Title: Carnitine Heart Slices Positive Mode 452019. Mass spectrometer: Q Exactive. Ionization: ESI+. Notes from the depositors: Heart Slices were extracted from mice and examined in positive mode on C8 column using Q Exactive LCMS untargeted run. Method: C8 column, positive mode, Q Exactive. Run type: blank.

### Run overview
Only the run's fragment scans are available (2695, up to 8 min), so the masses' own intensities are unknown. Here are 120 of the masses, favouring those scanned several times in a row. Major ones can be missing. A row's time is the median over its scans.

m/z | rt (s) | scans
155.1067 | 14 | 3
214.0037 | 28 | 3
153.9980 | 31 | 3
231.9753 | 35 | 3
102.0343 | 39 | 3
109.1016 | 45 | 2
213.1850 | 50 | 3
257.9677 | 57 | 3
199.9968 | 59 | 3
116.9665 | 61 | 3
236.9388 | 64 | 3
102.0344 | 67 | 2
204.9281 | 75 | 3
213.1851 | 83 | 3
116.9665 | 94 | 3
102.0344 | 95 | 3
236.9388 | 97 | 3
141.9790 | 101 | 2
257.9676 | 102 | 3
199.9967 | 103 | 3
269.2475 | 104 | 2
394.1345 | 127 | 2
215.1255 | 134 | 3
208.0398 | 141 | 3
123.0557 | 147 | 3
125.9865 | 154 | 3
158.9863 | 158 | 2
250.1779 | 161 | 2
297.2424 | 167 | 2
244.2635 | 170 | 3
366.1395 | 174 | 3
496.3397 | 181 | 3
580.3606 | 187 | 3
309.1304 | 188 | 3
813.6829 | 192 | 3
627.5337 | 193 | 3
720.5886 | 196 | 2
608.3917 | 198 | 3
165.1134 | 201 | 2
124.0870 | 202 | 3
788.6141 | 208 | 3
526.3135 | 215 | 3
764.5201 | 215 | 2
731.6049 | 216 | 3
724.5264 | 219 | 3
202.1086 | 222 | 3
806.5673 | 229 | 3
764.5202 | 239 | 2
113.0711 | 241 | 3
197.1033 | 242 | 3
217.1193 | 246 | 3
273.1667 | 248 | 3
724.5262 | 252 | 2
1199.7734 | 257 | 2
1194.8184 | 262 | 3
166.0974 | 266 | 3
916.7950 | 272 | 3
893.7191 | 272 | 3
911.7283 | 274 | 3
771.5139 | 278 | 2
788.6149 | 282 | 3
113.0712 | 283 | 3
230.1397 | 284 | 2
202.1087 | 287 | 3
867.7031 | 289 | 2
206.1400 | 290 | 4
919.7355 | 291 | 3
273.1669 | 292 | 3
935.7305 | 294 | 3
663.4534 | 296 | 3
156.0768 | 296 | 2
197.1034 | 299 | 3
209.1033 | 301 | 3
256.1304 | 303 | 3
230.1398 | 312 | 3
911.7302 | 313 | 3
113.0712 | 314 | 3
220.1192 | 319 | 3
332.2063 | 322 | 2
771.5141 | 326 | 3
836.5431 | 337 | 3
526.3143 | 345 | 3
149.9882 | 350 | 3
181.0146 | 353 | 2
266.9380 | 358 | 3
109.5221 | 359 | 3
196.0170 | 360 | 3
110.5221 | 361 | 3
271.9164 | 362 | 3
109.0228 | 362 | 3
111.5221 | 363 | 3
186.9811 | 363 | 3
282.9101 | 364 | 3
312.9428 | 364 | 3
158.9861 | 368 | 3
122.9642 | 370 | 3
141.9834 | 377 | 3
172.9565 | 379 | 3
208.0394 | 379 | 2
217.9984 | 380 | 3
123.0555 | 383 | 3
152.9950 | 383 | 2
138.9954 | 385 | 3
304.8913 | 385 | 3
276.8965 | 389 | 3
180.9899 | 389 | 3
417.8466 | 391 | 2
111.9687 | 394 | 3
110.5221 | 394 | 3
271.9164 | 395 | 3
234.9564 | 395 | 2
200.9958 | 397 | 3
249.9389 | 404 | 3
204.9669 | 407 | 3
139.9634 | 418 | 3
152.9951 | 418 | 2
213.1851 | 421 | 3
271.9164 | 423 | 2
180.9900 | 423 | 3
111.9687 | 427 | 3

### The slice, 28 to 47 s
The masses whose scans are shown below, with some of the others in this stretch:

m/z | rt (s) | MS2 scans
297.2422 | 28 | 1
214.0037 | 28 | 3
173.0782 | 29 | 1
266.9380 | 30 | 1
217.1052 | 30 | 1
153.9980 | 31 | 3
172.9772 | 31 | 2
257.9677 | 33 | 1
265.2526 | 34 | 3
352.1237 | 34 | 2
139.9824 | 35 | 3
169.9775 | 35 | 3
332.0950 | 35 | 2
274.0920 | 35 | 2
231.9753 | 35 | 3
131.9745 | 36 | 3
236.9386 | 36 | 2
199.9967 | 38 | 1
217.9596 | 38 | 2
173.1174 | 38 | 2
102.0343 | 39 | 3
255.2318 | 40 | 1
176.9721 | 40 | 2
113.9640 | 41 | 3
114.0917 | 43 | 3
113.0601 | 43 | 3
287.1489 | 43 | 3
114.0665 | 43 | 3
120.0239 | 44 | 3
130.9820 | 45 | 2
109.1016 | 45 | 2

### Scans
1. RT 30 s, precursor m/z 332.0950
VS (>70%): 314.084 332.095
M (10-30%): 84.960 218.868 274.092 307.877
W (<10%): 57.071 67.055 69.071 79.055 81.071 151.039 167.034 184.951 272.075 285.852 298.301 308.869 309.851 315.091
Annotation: Ion formula probably C11H19NNaO9+. A better scan would help confirm this.

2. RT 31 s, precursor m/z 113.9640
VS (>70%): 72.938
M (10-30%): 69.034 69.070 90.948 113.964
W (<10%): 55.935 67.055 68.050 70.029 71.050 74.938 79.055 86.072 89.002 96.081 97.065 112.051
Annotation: Likely iron adduct ion: FeC2H4NO+. A better scan would help confirm this. Confidence 0.95.

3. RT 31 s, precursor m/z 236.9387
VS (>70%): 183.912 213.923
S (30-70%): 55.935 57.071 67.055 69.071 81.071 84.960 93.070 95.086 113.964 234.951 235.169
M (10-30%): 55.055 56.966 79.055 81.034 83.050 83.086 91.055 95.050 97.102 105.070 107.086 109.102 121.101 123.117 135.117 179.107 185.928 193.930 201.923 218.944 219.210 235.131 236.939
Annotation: Formula: undetermined. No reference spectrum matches.

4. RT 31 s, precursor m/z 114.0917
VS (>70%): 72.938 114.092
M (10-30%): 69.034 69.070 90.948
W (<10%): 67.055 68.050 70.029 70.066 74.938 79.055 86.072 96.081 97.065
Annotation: Ion formula probably C6H12NO+.

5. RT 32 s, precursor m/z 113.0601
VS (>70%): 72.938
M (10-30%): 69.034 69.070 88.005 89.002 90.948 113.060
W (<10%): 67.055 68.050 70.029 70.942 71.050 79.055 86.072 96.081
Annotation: Ion formula probably C6H9O2+. Possibly formed in the source. Much of the strong signal is not assigned to this ion.

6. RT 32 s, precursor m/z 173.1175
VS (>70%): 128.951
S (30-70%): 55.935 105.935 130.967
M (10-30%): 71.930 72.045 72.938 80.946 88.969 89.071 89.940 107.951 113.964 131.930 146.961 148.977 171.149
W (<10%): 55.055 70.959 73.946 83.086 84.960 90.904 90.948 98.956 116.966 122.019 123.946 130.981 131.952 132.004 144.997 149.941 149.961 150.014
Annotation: Ion formula probably C9H17O3+. Another ion of the same compound would help confirm this. Much of the strong signal is not assigned to this ion.

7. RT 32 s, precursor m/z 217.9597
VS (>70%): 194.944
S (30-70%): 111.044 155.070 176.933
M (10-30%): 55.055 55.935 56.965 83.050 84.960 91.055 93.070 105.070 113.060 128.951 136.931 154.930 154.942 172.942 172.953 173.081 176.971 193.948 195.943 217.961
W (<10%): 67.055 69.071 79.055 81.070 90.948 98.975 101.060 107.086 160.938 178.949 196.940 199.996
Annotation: Reads as inorganic or metal-containing ion. A better scan would help confirm this. Confidence 0.78.

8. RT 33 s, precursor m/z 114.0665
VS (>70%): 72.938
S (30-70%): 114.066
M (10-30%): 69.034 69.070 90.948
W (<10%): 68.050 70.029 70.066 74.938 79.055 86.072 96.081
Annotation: Ion formula probably C4H8N3O+.

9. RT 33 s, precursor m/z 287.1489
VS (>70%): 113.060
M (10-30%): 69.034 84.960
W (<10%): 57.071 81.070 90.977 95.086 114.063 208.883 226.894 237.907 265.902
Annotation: Likely C=C(C)C(=O)OCCOCCOCCOC(=O)C(=C)C (C14H22O6, [M+H]+). Confidence 0.70.
Possible structures for C14H22O6 [M+H]+ (probability):
C=C(C)C(=O)OCCOCCOCCOC(=O)C(=C)C: 70%
none of these: 30%
Peak formulas, by exact mass:
57.071 C4H9+
69.034 C4H5O+ from *C(=O)C(=C)C
81.070 C6H9+
95.086 C7H11+
113.060 C6H9O2+ from *CCOC(=O)C(=C)C

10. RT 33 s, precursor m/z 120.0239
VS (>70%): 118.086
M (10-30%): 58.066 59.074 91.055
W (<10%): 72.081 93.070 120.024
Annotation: Formula: undetermined. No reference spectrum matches.

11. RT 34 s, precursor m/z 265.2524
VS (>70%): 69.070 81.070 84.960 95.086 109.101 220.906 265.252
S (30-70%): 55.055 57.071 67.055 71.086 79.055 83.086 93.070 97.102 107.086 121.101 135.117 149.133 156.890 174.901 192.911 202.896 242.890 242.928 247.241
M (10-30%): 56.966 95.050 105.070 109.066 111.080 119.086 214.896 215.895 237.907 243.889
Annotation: Ion formula C18H33O+; adduct and structure open. Confidence 1.00.
Peak formulas, by exact mass:
55.055 C4H7+
57.071 C4H9+
67.055 C5H7+
69.070 C5H9+
71.086 C5H11+
79.055 C6H7+
81.070 C6H9+
83.086 C6H11+
93.070 C7H9+
95.050 C6H7O+
95.086 C7H11+
97.102 C7H13+
105.070 C8H9+
107.086 C8H11+
109.066 C7H9O+
109.101 C8H13+
111.080 C7H11O+
119.086 C9H11+
121.101 C9H13+
135.117 C10H15+
149.133 C11H17+
265.252 C18H33O+ precursor

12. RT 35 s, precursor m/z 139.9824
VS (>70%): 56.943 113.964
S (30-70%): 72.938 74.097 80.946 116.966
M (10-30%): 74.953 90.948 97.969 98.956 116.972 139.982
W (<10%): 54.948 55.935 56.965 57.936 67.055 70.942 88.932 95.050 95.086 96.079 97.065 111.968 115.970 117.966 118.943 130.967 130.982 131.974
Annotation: Reads as inorganic or metal-containing ion. Confidence 0.80.

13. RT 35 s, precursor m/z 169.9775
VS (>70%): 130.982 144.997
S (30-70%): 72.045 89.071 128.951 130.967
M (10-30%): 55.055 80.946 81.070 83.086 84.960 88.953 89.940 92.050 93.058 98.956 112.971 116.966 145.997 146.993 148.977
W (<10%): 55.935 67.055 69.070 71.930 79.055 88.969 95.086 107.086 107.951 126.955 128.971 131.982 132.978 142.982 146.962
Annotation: Reads as inorganic or metal-containing ion. A better scan would help confirm this. Confidence 0.78.

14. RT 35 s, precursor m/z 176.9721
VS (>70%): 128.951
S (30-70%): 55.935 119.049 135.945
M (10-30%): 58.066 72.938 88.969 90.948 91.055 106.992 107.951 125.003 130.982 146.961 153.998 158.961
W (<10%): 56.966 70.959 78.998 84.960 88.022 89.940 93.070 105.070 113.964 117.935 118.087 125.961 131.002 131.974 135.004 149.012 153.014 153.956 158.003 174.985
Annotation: Reads as inorganic or metal-containing ion. Confidence 0.80.

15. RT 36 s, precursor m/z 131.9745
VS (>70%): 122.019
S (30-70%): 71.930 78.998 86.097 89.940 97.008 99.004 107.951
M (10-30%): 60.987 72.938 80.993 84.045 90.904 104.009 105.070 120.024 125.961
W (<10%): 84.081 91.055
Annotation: Formula: undetermined. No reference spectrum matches.

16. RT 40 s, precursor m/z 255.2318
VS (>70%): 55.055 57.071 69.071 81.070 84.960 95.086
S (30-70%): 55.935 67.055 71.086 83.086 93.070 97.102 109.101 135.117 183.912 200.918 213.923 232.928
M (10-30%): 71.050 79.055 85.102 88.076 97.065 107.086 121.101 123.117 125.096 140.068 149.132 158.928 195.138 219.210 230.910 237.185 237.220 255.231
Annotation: Ion formula C16H31O2+; adduct and structure open. Confidence 1.00.
Peak formulas, by exact mass:
55.055 C4H7+
57.071 C4H9+
67.055 C5H7+
69.071 C5H9+
71.050 C4H7O+
71.086 C5H11+
79.055 C6H7+
81.070 C6H9+
83.086 C6H11+
85.102 C6H13+
93.070 C7H9+
95.086 C7H11+
97.065 C6H9O+
97.102 C7H13+
107.086 C8H11+
109.101 C8H13+
121.101 C9H13+
123.117 C9H15+
125.096 C8H13O+
135.117 C10H15+
219.210 C16H27+ (loss of 2 H2O)
255.231 C16H31O2+ precursor

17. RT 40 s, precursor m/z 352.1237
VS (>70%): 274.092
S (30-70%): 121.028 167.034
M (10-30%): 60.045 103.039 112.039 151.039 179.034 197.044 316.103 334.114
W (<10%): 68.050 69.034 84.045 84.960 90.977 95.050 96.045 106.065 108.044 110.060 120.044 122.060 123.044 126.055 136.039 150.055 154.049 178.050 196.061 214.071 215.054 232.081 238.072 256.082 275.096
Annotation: Likely formula C13H21NO10 ([M+H]+, ion C13H22NO10+). Confidence 0.94. Likely class: Organooxygen compounds.
Possible structures for C13H21NO10 [M+H]+ (probability):
N-Acetyl-9-O-acetylneuraminic acid, CC(=O)NC1C(O)CC(O)(C(=O)O)OC1C(O)C(O)COC(C)=O: 28%
CC(=O)NC1C(OC(C)=O)CC(O)(C(=O)O)OC1C(O)C(O)CO: 12%
7-O-Acetyl-N-acetylneuraminic acid, CC(=O)NC1C(O)CC(O)(C(=O)O)OC1C(OC(C)=O)C(O)CO: 7%
CC(=O)NC1C(O)CC(OC(C)=O)(C(=O)O)OC1C(O)C(O)CO: 4%
CC(=O)N(C(C)=O)C1C(O)CC(O)(C(=O)O)OC1C(O)C(O)CO: 3%
none of these: 46%
Peak formulas, by exact mass:
60.045 C2H6NO+
68.050 C4H6N+
69.034 C4H5O+
84.045 C4H6NO+
95.050 C6H7O+
96.045 C5H6NO+
103.039 C4H7O3+
106.065 C7H8N+
108.044 C6H6NO+
110.060 C6H8NO+
112.039 C5H6NO2+
120.044 C7H6NO+
121.028 C7H5O2+
122.060 C7H8NO+
123.044 C7H7O2+
126.055 C6H8NO2+
136.039 C7H6NO2+
150.055 C8H8NO2+
151.039 C8H7O3+
154.049 C7H8NO3+
167.034 C8H7O4+
178.050 C9H8NO3+
179.034 C9H7O4+
214.071 C9H12NO5+
232.081 C9H14NO6+
238.072 C11H12NO5+
256.082 C11H14NO6+
274.092 C11H16NO7+ (loss of C2H6O3)
316.103 C13H18NO8+ (loss of 2 H2O)
334.114 C13H20NO9+ (loss of H2O)

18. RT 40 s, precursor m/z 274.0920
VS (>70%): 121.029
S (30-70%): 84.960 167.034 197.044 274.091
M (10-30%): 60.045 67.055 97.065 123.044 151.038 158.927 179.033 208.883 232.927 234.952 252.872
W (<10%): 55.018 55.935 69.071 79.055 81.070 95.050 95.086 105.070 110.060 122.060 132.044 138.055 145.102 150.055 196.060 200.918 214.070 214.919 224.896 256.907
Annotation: Ion formula C11H16NO7+; adduct and structure open. Possibly formed in the source. Confidence 1.00.
Peak formulas, by exact mass:
55.018 C3H3O+
60.045 C2H6NO+
67.055 C5H7+
69.071 C5H9+
79.055 C6H7+
81.070 C6H9+
95.050 C6H7O+
95.086 C7H11+
97.065 C6H9O+
105.070 C8H9+
110.060 C6H8NO+
121.029 C7H5O2+
122.060 C7H8NO+
123.044 C7H7O2+
132.044 C8H6NO+
138.055 C7H8NO2+
150.055 C8H8NO2+
167.034 C8H7O4+
197.044 C9H9O5+ (loss of C2H7NO2)
274.091 C11H16NO7+ precursor

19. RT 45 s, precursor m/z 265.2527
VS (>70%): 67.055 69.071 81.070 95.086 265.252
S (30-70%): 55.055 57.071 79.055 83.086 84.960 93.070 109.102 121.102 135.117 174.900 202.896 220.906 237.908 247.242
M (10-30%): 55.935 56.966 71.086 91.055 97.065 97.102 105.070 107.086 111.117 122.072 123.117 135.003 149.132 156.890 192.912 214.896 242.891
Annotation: Ion formula C18H33O+; adduct and structure open. Confidence 1.00. Likely class: Fatty Acyls.
Peak formulas, by exact mass:
55.055 C4H7+
57.071 C4H9+
67.055 C5H7+
69.071 C5H9+
71.086 C5H11+
79.055 C6H7+
81.070 C6H9+
83.086 C6H11+
91.055 C7H7+
93.070 C7H9+
95.086 C7H11+
97.065 C6H9O+
97.102 C7H13+
105.070 C8H9+
107.086 C8H11+
109.102 C8H13+
111.117 C8H15+
121.102 C9H13+
123.117 C9H15+
135.117 C10H15+
247.242 C18H31+ (loss of H2O)
265.252 C18H33O+ precursor

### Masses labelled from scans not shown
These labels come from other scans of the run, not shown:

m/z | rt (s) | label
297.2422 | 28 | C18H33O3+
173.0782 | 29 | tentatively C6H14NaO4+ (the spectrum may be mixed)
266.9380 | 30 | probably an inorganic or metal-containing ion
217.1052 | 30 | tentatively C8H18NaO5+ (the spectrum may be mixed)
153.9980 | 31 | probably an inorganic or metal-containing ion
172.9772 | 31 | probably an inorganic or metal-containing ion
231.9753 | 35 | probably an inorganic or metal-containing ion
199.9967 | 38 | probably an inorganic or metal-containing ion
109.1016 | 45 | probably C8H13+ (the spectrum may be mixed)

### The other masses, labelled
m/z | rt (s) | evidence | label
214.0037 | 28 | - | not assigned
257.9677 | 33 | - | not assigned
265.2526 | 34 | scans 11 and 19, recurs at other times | C18H33O+ (perhaps background, or a peak's tail)
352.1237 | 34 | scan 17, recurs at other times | probably C13H21NO10 [M+H]+ (perhaps background, or a peak's tail)
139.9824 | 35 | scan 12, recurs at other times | probably an inorganic or metal-containing ion (perhaps background, or a peak's tail)
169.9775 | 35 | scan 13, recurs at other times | probably an inorganic or metal-containing ion (perhaps background, or a peak's tail)
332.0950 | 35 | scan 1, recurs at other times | tentatively C11H19NNaO9+ (perhaps background, or a peak's tail)
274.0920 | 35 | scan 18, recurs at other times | C11H16NO7+ (perhaps background, or a peak's tail)
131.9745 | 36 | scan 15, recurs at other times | not assigned (perhaps background, or a peak's tail)
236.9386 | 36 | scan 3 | not assigned
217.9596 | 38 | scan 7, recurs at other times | probably an inorganic or metal-containing ion (perhaps background, or a peak's tail)
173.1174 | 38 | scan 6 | tentatively C9H17O3+ (the spectrum may be mixed)
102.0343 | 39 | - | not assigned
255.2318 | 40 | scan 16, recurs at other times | C16H31O2+ (perhaps background, or a peak's tail)
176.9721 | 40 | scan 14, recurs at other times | probably an inorganic or metal-containing ion (perhaps background, or a peak's tail)
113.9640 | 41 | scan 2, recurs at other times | probably an iron adduct ion (perhaps background, or a peak's tail)
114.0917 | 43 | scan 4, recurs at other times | tentatively C6H12NO+ (perhaps background, or a peak's tail)
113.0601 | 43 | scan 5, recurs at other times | tentatively C6H9O2+ (the spectrum may be mixed) (perhaps background, or a peak's tail)
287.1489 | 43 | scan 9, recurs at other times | likely C=C(C)C(=O)OCCOCCOCCOC(=O)C(=C)C, C14H22O6 [M+H]+, usually a lab contaminant (perhaps background, or a peak's tail)
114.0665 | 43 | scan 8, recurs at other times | tentatively C4H8N3O+ (perhaps background, or a peak's tail)
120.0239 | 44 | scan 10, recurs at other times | not assigned (perhaps background, or a peak's tail)
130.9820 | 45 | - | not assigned